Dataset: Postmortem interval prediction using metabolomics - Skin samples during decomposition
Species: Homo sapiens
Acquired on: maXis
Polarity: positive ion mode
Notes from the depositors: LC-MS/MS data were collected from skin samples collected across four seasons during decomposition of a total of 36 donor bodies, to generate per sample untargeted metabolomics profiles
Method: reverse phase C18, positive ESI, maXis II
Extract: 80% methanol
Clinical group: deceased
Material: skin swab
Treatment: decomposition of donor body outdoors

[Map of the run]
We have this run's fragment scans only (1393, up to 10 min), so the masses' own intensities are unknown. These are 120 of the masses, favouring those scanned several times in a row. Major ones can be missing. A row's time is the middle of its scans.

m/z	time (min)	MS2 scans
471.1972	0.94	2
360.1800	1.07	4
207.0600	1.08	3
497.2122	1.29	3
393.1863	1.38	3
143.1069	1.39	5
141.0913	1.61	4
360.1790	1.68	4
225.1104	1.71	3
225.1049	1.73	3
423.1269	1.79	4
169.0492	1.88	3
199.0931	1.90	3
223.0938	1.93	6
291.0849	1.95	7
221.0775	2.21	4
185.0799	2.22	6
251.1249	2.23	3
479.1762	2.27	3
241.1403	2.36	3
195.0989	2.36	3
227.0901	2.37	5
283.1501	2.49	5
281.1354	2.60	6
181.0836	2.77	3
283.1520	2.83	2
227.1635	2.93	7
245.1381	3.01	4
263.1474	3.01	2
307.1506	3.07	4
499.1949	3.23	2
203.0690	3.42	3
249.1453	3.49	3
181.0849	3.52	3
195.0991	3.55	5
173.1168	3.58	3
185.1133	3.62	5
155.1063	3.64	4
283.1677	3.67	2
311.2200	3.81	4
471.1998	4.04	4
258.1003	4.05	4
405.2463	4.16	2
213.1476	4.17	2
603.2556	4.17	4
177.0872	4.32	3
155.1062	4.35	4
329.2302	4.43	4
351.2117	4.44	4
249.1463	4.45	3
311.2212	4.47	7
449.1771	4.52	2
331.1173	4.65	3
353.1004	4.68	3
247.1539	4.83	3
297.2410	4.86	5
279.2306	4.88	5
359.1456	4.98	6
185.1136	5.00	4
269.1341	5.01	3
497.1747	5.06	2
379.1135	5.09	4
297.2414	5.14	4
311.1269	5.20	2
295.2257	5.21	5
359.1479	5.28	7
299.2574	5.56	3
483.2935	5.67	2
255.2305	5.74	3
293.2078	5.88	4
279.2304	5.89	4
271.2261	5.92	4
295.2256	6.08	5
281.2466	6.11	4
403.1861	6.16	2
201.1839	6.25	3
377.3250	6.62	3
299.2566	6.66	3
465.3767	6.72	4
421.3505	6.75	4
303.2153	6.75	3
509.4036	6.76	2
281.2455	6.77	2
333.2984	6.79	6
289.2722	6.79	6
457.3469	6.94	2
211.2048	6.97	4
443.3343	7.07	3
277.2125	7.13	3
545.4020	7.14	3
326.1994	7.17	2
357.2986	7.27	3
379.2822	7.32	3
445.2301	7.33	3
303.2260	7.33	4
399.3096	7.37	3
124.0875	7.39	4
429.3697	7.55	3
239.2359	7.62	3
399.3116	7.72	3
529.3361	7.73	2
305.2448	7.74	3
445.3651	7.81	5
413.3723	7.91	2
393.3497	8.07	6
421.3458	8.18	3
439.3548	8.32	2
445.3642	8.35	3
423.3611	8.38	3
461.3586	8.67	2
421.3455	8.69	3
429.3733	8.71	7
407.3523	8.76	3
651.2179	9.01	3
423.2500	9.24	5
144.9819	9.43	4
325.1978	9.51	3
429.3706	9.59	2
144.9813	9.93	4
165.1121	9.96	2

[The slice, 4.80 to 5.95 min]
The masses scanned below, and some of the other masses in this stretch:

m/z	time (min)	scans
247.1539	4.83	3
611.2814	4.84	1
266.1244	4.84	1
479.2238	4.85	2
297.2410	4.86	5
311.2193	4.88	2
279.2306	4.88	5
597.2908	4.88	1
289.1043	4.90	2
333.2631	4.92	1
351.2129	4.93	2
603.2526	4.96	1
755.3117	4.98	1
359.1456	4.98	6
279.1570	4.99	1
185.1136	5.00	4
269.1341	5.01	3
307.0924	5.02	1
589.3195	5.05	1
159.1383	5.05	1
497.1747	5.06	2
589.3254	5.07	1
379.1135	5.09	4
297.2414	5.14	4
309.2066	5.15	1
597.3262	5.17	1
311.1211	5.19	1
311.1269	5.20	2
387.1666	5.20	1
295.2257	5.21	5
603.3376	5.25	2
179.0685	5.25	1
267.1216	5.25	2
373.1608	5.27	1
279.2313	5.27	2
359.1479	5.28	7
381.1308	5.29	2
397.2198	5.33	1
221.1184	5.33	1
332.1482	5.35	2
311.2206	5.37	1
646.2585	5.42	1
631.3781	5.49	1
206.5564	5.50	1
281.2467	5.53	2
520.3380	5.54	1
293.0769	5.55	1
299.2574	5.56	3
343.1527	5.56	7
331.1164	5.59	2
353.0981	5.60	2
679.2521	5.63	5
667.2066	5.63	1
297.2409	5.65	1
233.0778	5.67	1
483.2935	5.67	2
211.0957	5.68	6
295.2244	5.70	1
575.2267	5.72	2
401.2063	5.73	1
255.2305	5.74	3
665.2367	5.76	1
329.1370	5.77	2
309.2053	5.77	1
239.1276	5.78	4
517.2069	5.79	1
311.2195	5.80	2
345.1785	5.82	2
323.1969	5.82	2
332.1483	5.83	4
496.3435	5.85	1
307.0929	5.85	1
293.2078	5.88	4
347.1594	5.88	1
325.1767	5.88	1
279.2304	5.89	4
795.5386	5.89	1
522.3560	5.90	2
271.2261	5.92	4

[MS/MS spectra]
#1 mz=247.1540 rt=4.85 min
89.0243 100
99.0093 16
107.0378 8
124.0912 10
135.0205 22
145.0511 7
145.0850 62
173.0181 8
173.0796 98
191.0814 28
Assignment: Likely formula C12H22O5 ([M+H]+, ion C12H23O5+). (p = 0.94).
Annotated peaks: 173.0796 = C8H13O4+ (loss of C4H10O); 145.0850 = C7H13O3+ (loss of C5H10O2); 145.0511 = C6H9O4+ (loss of C6H14O); 99.0093 = C4H3O3+; 89.0243 = C3H5O3+ (loss of C9H18O2)
Candidates for C12H22O5 [M+H]+, with the chance of each: 21% dibutyl (s)-malate, CCCCOC(=O)CC(O)C(=O)OCCCC; 5% butyl 2-(2-butoxy-2-oxoethoxy)acetate, CCCCOC(=O)COCC(=O)OCCCC; 74% other

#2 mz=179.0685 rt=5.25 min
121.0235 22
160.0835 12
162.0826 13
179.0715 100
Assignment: Best ion formula, uncertain: C10H11O3+. A better scan would help confirm this.

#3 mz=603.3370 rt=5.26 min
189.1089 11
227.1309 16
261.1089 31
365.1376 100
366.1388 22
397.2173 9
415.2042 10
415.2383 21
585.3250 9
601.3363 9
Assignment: Ion formula C30H51O12+; adduct and structure open. A better scan would help confirm this. Much of the strong signal is not assigned to this ion.

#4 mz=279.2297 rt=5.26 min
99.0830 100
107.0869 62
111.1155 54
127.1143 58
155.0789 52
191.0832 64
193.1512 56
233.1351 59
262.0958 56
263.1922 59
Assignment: Ion formula C18H31O2+; adduct and structure open. A better scan would help confirm this.

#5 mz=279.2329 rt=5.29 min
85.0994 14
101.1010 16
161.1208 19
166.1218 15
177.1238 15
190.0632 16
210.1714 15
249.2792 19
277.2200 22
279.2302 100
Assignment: Ion formula C18H31O2+; adduct and structure open. A better scan would help confirm this. Much of the strong signal is not assigned to this ion.

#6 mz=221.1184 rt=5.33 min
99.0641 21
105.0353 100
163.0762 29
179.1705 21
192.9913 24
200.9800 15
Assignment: Ion formula C13H17O3+; adduct and structure open. A better scan would help confirm this. (p = 0.97).
Annotated peaks: 163.0762 = C10H11O2+ (loss of C3H6O); 105.0353 = C7H5O+ (loss of C6H12O2)

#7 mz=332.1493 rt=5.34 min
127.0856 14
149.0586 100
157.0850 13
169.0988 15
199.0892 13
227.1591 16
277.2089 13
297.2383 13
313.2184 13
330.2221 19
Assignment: Best ion formula, uncertain: C18H22NO5+. A better scan would help confirm this.

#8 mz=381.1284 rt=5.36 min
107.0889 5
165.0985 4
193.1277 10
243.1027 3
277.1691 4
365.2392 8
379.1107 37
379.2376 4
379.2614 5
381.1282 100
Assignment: Best ion formula, uncertain: C20H22NaO6+. This ion alone may not settle the call.

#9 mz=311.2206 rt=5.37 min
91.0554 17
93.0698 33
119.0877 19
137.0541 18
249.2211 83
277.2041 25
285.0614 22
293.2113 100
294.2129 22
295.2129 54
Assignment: Best ion formula, uncertain: C18H31O4+. Much of the strong signal is not assigned to this ion.

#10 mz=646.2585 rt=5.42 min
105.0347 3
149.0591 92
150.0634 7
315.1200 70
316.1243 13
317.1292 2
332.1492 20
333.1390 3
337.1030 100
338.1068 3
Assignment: Best ion formula, uncertain: C36H40NO10+. This ion alone may not settle the call. (p = 0.50).
Annotated peaks: 332.1492 = C18H22NO5+; 149.0591 = C9H9O2+

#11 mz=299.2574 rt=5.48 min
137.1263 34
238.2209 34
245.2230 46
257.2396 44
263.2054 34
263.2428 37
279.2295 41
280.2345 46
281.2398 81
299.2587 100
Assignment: Ion formula C18H35O3+; adduct and structure open. A better scan would help confirm this. Much of the strong signal is not assigned to this ion.

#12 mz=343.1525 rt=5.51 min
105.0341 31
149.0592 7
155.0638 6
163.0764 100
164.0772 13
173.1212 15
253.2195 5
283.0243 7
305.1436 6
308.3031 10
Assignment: [M+H]+ of C20H22O5; probably Di(propylene glycol) dibenzoate, CC(COCC(C)OC(=O)c1ccccc1)OC(=O)c1ccccc1 or a near isomer. (p = 0.74). Likely class: Benzene and substituted derivatives.
Annotated peaks: 163.0764 = C10H11O2+ (loss of C10H12O3); 149.0592 = C9H9O2+ (loss of C11H14O3); 105.0341 = C7H5O+
Candidates for C20H22O5 [M+H]+, with the chance of each: 48% Di(propylene glycol) dibenzoate, CC(COCC(C)OC(=O)c1ccccc1)OC(=O)c1ccccc1; 8% 2-(2-benzoyloxypropoxy)propyl benzoate, CC(COC(=O)c1ccccc1)OCC(C)OC(=O)c1ccccc1; 5% 3-(3-benzoyloxypropoxy)propyl benzoate, O=C(OCCCOCCCOC(=O)c1ccccc1)c1ccccc1; 39% other

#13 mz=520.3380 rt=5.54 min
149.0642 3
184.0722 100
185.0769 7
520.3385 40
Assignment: Likely the lipid LPC 18:2 (C26H50NO7P, [M+H]+). (p = 0.83).
Annotated peaks: 520.3385 = precursor; 184.0722 = C5H15NO4P+

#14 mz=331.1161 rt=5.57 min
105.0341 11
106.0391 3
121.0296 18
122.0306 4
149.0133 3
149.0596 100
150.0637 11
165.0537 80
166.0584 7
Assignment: Likely formula C18H18O6 ([M+H]+, ion C18H19O6+). (p = 0.96). Likely class: Benzene and substituted derivatives.
Annotated peaks: 165.0537 = C9H9O3+ (loss of C9H10O3); 149.0596 = C9H9O2+ (loss of C9H10O4); 121.0296 = C7H5O2+; 105.0341 = C7H5O+
Candidates for C18H18O6 [M+H]+, with the chance of each: 15% O=C(OCCOCCOC(=O)c1ccc(O)cc1)c1ccccc1 (in silico); 3% O=C(OCCOCCOC(=O)c1ccccc1O)c1ccccc1 (in silico); 82% other

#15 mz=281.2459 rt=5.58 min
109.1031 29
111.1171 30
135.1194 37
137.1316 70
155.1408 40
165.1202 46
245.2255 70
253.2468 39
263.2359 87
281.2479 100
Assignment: Ion formula C18H33O2+; adduct and structure open.

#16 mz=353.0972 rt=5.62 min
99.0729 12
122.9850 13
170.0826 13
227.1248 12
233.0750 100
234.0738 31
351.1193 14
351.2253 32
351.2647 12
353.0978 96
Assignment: Elutes with scan 14, and the two masses fit one molecule, C18H18O6, as [M+H]+ there and [M+Na]+ here. That would make the ion C18H18NaO6+.

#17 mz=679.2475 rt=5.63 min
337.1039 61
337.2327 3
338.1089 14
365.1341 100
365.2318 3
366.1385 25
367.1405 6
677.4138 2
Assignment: Likely formula C19H20O5 ([2M+Na]+, ion C38H40NaO10+). This ion alone may not settle the call. (p = 0.81)

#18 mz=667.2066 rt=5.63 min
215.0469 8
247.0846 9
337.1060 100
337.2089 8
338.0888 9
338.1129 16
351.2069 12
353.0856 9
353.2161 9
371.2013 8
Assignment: Candidate ion formulas, none certain: C31H41O12P2+, score 0.23. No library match.

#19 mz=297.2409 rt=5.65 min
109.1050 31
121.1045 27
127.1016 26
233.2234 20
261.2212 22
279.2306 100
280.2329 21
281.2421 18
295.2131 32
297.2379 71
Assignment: Precursor loses H2O to 279.2306, 2 H2O to 261.2212. Formula: undetermined. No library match.

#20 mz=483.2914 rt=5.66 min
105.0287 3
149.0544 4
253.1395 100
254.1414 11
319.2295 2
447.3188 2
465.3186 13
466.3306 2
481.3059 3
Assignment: Best ion formula, uncertain: C24H44NaO8+. A better scan would help confirm this. (p = 0.79).
Annotated peaks: 253.1395 = C12H22NaO4+

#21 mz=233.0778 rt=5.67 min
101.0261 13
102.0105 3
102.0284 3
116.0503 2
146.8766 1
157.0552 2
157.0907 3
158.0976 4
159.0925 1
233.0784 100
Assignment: Best ion formula, uncertain: C11H14NaO4+. This ion alone may not settle the call.

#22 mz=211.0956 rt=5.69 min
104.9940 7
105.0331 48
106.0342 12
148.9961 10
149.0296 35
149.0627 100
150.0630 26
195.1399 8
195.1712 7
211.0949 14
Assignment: Ion formula C11H15O4+; adduct and structure open. A better scan would help confirm this. Much of the strong signal is not assigned to this ion.

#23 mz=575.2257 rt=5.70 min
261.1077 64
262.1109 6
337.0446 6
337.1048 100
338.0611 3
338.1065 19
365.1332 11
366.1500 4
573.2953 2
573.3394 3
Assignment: Best ion formula, uncertain: C31H36NaO9+. (p = 0.60).
Annotated peaks: 365.1332 = C20H22NaO5+; 261.1077 = C13H18NaO4+

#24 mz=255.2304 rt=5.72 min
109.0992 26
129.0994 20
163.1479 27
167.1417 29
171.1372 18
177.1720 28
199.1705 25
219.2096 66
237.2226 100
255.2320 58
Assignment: Ion formula C16H31O2+; adduct and structure open. (p = 0.98).
Annotated peaks: 255.2320 = precursor; 237.2226 = C16H29O+ (loss of H2O); 219.2096 = C16H27+ (loss of 2 H2O); 199.1705 = C12H23O2+ (loss of C4H8); 171.1372 = C10H19O2+ (loss of C6H12); 167.1417 = C11H19O+ (loss of C5H12O)

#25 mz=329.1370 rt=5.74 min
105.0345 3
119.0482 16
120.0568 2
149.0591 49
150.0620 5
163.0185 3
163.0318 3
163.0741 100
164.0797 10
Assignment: Tentatively 2-(2-benzoyloxyethoxy)ethyl 4-methylbenzoate, Cc1ccc(C(=O)OCCOCCOC(=O)c2ccccc2)cc1 (C19H20O5, [M+H]+). (p = 0.61).
Annotated peaks: 163.0741 = C10H11O2+ (loss of C9H10O3); 149.0591 = C9H9O2+ (loss of C10H12O3); 119.0482 = C8H7O+
Candidates for C19H20O5 [M+H]+, with the chance of each: 61% 2-(2-benzoyloxyethoxy)ethyl 4-methylbenzoate, Cc1ccc(C(=O)OCCOCCOC(=O)c2ccccc2)cc1; 39% other

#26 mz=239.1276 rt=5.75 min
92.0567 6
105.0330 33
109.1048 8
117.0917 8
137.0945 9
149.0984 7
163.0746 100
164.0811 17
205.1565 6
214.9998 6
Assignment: Likely formula C13H18O4 ([M+H]+, ion C13H19O4+). (p = 0.93). Likely class: Benzene and substituted derivatives. A better scan would help confirm this.
Annotated peaks: 163.0746 = C10H11O2+ (loss of C3H8O2); 137.0945 = C9H13O+ (loss of C4H6O3); 117.0917 = C6H13O2+ (loss of C7H6O2); 105.0330 = C7H5O+ (loss of C6H14O3)
Candidates for C13H18O4 [M+H]+, with the chance of each: 17% 1-(2-hydroxypropoxy)propan-2-yl benzoate, CC(O)COCC(C)OC(=O)c1ccccc1; 8% 1-(1-hydroxypropan-2-yloxy)propan-2-yl benzoate, CC(CO)OCC(C)OC(=O)c1ccccc1; 8% 2-(2-hydroxypropoxy)propyl benzoate, CC(O)COC(C)COC(=O)c1ccccc1; 5% 3-(3-hydroxypropoxy)propyl benzoate, O=C(OCCCOCCCO)c1ccccc1; 4% 2-(1-hydroxypropan-2-yloxy)propyl benzoate, CC(CO)OC(C)COC(=O)c1ccccc1; 58% other

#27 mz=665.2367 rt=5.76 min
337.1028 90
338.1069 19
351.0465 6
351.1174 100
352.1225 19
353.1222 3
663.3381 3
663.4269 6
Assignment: Candidate ion formulas, none certain: C39H37O10+, score 0.23. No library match.

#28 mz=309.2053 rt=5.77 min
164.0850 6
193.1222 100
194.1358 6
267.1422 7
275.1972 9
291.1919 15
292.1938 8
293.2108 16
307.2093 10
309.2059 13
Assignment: Best ion formula, uncertain: C18H29O4+. (p = 0.59).
Annotated peaks: 309.2059 = precursor; 193.1222 = C12H17O2+ (loss of C6H12O2)

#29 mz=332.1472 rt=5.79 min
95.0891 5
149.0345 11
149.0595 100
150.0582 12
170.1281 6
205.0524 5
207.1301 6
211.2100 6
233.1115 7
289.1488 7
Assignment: Best ion formula, uncertain: C18H22NO5+. (p = 0.51).
Annotated peaks: 149.0595 = C9H9O2+ (loss of C9H13NO3)

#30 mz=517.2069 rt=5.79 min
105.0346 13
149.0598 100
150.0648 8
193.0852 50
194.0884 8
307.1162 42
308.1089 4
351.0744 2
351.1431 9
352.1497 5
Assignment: Best ion formula, uncertain: C27H33O10+. (p = 0.84). Likely class: Benzene and substituted derivatives. A better scan would help confirm this.
Annotated peaks: 351.1431 = C18H23O7+ (loss of C9H10O3); 307.1162 = C16H19O6+; 193.0852 = C11H13O3+; 149.0598 = C9H9O2+; 105.0346 = C7H5O+
Candidates for C27H32O10 [M+H]+, with the chance of each: 11% O=C(CCCC(=O)OCCOCCOC(=O)c1ccccc1)OCCOCCOC(=O)c1ccccc1 (in silico); 89% other

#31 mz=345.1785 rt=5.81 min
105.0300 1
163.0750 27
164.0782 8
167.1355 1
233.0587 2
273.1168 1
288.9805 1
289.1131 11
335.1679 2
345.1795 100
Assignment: Likely formula C19H24N2O4 ([M+H]+, ion C19H25N2O4+). A better scan would help confirm this. (p = 0.72).
Annotated peaks: 345.1795 = precursor; 163.0750 = C10H11O2+ (loss of C9H14N2O2); 105.0300 = C2H5N2O3+

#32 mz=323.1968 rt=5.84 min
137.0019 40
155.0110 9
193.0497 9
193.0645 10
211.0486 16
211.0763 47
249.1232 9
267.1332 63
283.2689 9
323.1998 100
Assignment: Best ion formula, uncertain: C15H32O5P+. A better scan would help confirm this.

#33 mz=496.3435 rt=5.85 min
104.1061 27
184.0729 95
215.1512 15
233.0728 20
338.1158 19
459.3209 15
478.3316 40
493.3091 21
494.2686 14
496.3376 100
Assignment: Best ion formula, uncertain: C24H51NO7P+. A better scan would help confirm this. (p = 0.82).
Annotated peaks: 496.3376 = precursor; 478.3316 = C24H49NO6P+ (loss of H2O); 184.0729 = C5H15NO4P+; 104.1061 = C5H14NO+

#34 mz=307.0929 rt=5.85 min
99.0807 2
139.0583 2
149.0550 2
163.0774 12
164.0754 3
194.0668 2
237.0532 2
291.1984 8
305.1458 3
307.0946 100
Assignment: Best ion formula, uncertain: C17H16NaO4+. A better scan would help confirm this.

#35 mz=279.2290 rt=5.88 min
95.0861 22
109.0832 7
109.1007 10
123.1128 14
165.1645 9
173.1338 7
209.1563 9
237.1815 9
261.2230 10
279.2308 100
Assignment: Best ion formula, uncertain: C18H31O2+.

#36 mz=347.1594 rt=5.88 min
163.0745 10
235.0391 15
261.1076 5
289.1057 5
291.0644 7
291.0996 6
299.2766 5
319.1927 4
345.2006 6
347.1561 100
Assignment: Best ion formula, uncertain: C14H29NaO6P+. This ion alone may not settle the call.

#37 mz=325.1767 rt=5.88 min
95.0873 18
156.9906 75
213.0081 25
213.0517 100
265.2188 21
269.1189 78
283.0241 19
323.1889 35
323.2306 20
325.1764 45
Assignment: Best ion formula, uncertain: C14H30O6P+. A better scan would help confirm this. Much of the strong signal is not assigned to this ion.

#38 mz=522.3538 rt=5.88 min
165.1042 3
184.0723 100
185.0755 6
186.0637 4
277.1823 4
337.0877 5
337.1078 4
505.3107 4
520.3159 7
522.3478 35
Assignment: Best ion formula, uncertain: C26H53NO7P+. (p = 0.81). Likely class: Glycerophospholipids.
Annotated peaks: 184.0723 = C5H15NO4P+

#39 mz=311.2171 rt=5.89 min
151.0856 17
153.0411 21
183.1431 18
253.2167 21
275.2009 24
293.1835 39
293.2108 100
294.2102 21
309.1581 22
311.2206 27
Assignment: Ion formula C18H31O4+; adduct and structure open. A better scan would help confirm this. Much of the strong signal is not assigned to this ion.

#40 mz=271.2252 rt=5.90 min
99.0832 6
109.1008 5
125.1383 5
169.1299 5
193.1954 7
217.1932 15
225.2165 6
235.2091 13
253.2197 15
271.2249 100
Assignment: Best ion formula, uncertain: C16H31O3+.

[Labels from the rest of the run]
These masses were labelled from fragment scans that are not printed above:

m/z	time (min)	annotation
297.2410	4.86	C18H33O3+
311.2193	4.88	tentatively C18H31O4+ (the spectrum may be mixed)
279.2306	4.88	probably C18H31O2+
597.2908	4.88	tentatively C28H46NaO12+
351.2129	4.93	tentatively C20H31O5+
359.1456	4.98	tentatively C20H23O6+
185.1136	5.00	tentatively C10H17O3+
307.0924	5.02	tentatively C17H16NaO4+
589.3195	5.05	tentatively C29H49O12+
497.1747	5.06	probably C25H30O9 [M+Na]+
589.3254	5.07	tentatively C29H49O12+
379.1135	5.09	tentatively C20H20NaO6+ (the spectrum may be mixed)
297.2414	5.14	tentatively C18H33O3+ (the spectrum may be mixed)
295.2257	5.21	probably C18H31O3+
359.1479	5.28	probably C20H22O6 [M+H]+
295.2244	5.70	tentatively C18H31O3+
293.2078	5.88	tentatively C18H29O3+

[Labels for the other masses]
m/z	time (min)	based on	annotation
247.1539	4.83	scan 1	probably C12H22O5 [M+H]+
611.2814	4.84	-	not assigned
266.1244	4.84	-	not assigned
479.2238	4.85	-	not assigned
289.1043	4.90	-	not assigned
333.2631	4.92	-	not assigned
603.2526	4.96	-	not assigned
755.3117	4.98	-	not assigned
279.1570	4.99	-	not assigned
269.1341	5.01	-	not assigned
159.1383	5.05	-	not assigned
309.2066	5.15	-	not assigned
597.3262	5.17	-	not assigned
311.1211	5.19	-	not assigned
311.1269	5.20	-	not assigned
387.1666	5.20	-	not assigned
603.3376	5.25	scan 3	probably C30H51O12+ (the spectrum may be mixed)
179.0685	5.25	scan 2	tentatively C10H11O3+
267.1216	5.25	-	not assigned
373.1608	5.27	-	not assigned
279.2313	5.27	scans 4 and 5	probably C18H31O2+
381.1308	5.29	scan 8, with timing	probably [M+Na]+ of the molecule that gives 359.1479 (C20H22O6)
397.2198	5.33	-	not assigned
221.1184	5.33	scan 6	probably C13H17O3+
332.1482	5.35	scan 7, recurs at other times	tentatively C18H22NO5+ (perhaps background, or a peak's tail)
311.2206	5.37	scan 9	tentatively C18H31O4+ (the spectrum may be mixed)
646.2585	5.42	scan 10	tentatively C36H40NO10+
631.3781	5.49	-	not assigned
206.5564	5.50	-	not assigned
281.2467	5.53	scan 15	probably C18H33O2+
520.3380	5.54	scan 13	likely LPC 18:2, C26H50NO7P [M+H]+
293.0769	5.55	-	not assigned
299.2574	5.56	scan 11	probably C18H35O3+ (the spectrum may be mixed)
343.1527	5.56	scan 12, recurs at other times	likely Di(propylene glycol) dibenzoate or an isomer, C20H22O5 [M+H]+, usually a lab contaminant (perhaps background, or a peak's tail)
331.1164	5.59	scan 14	probably C18H18O6 [M+H]+
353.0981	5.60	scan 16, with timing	probably [M+Na]+ of the molecule that gives 331.1164 (C18H18O6)
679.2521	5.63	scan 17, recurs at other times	probably C19H20O5 [2M+Na]+ (perhaps background, or a peak's tail)
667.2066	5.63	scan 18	not assigned
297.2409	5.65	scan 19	not assigned
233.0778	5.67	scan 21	tentatively C11H14NaO4+
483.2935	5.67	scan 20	tentatively C24H44NaO8+
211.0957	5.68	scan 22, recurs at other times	probably C11H15O4+ (the spectrum may be mixed) (perhaps background, or a peak's tail)
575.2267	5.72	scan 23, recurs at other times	tentatively C31H36NaO9+ (perhaps background, or a peak's tail)
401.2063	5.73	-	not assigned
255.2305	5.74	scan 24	C16H31O2+
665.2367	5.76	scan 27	not assigned
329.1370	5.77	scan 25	tentatively 2-(2-benzoyloxyethoxy)ethyl 4-methylbenzoate, C19H20O5 [M+H]+, usually a lab contaminant
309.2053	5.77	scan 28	tentatively C18H29O4+
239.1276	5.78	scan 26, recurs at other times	probably C13H18O4 [M+H]+ (perhaps background, or a peak's tail)
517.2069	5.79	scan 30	tentatively C27H33O10+
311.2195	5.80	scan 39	probably C18H31O4+ (the spectrum may be mixed)
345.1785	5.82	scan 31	probably C19H24N2O4 [M+H]+
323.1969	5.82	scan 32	tentatively C15H32O5P+
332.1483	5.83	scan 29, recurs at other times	tentatively C18H22NO5+ (perhaps background, or a peak's tail)
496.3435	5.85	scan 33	tentatively C24H51NO7P+
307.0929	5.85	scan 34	tentatively C17H16NaO4+
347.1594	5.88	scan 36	tentatively C14H29NaO6P+
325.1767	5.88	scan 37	tentatively C14H30O6P+ (the spectrum may be mixed)
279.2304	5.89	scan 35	tentatively C18H31O2+
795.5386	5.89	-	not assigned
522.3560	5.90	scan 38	tentatively C26H53NO7P+
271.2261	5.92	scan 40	tentatively C16H31O3+

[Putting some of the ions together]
- At 5.28 min, 2 masses probably come from one molecule, C20H22O6: 359.1479 [M+H]+ and 381.1308 [M+Na]+.
- At 5.59 min, 2 masses probably come from one molecule, C18H18O6: 331.1164 [M+H]+ and 353.0981 [M+Na]+.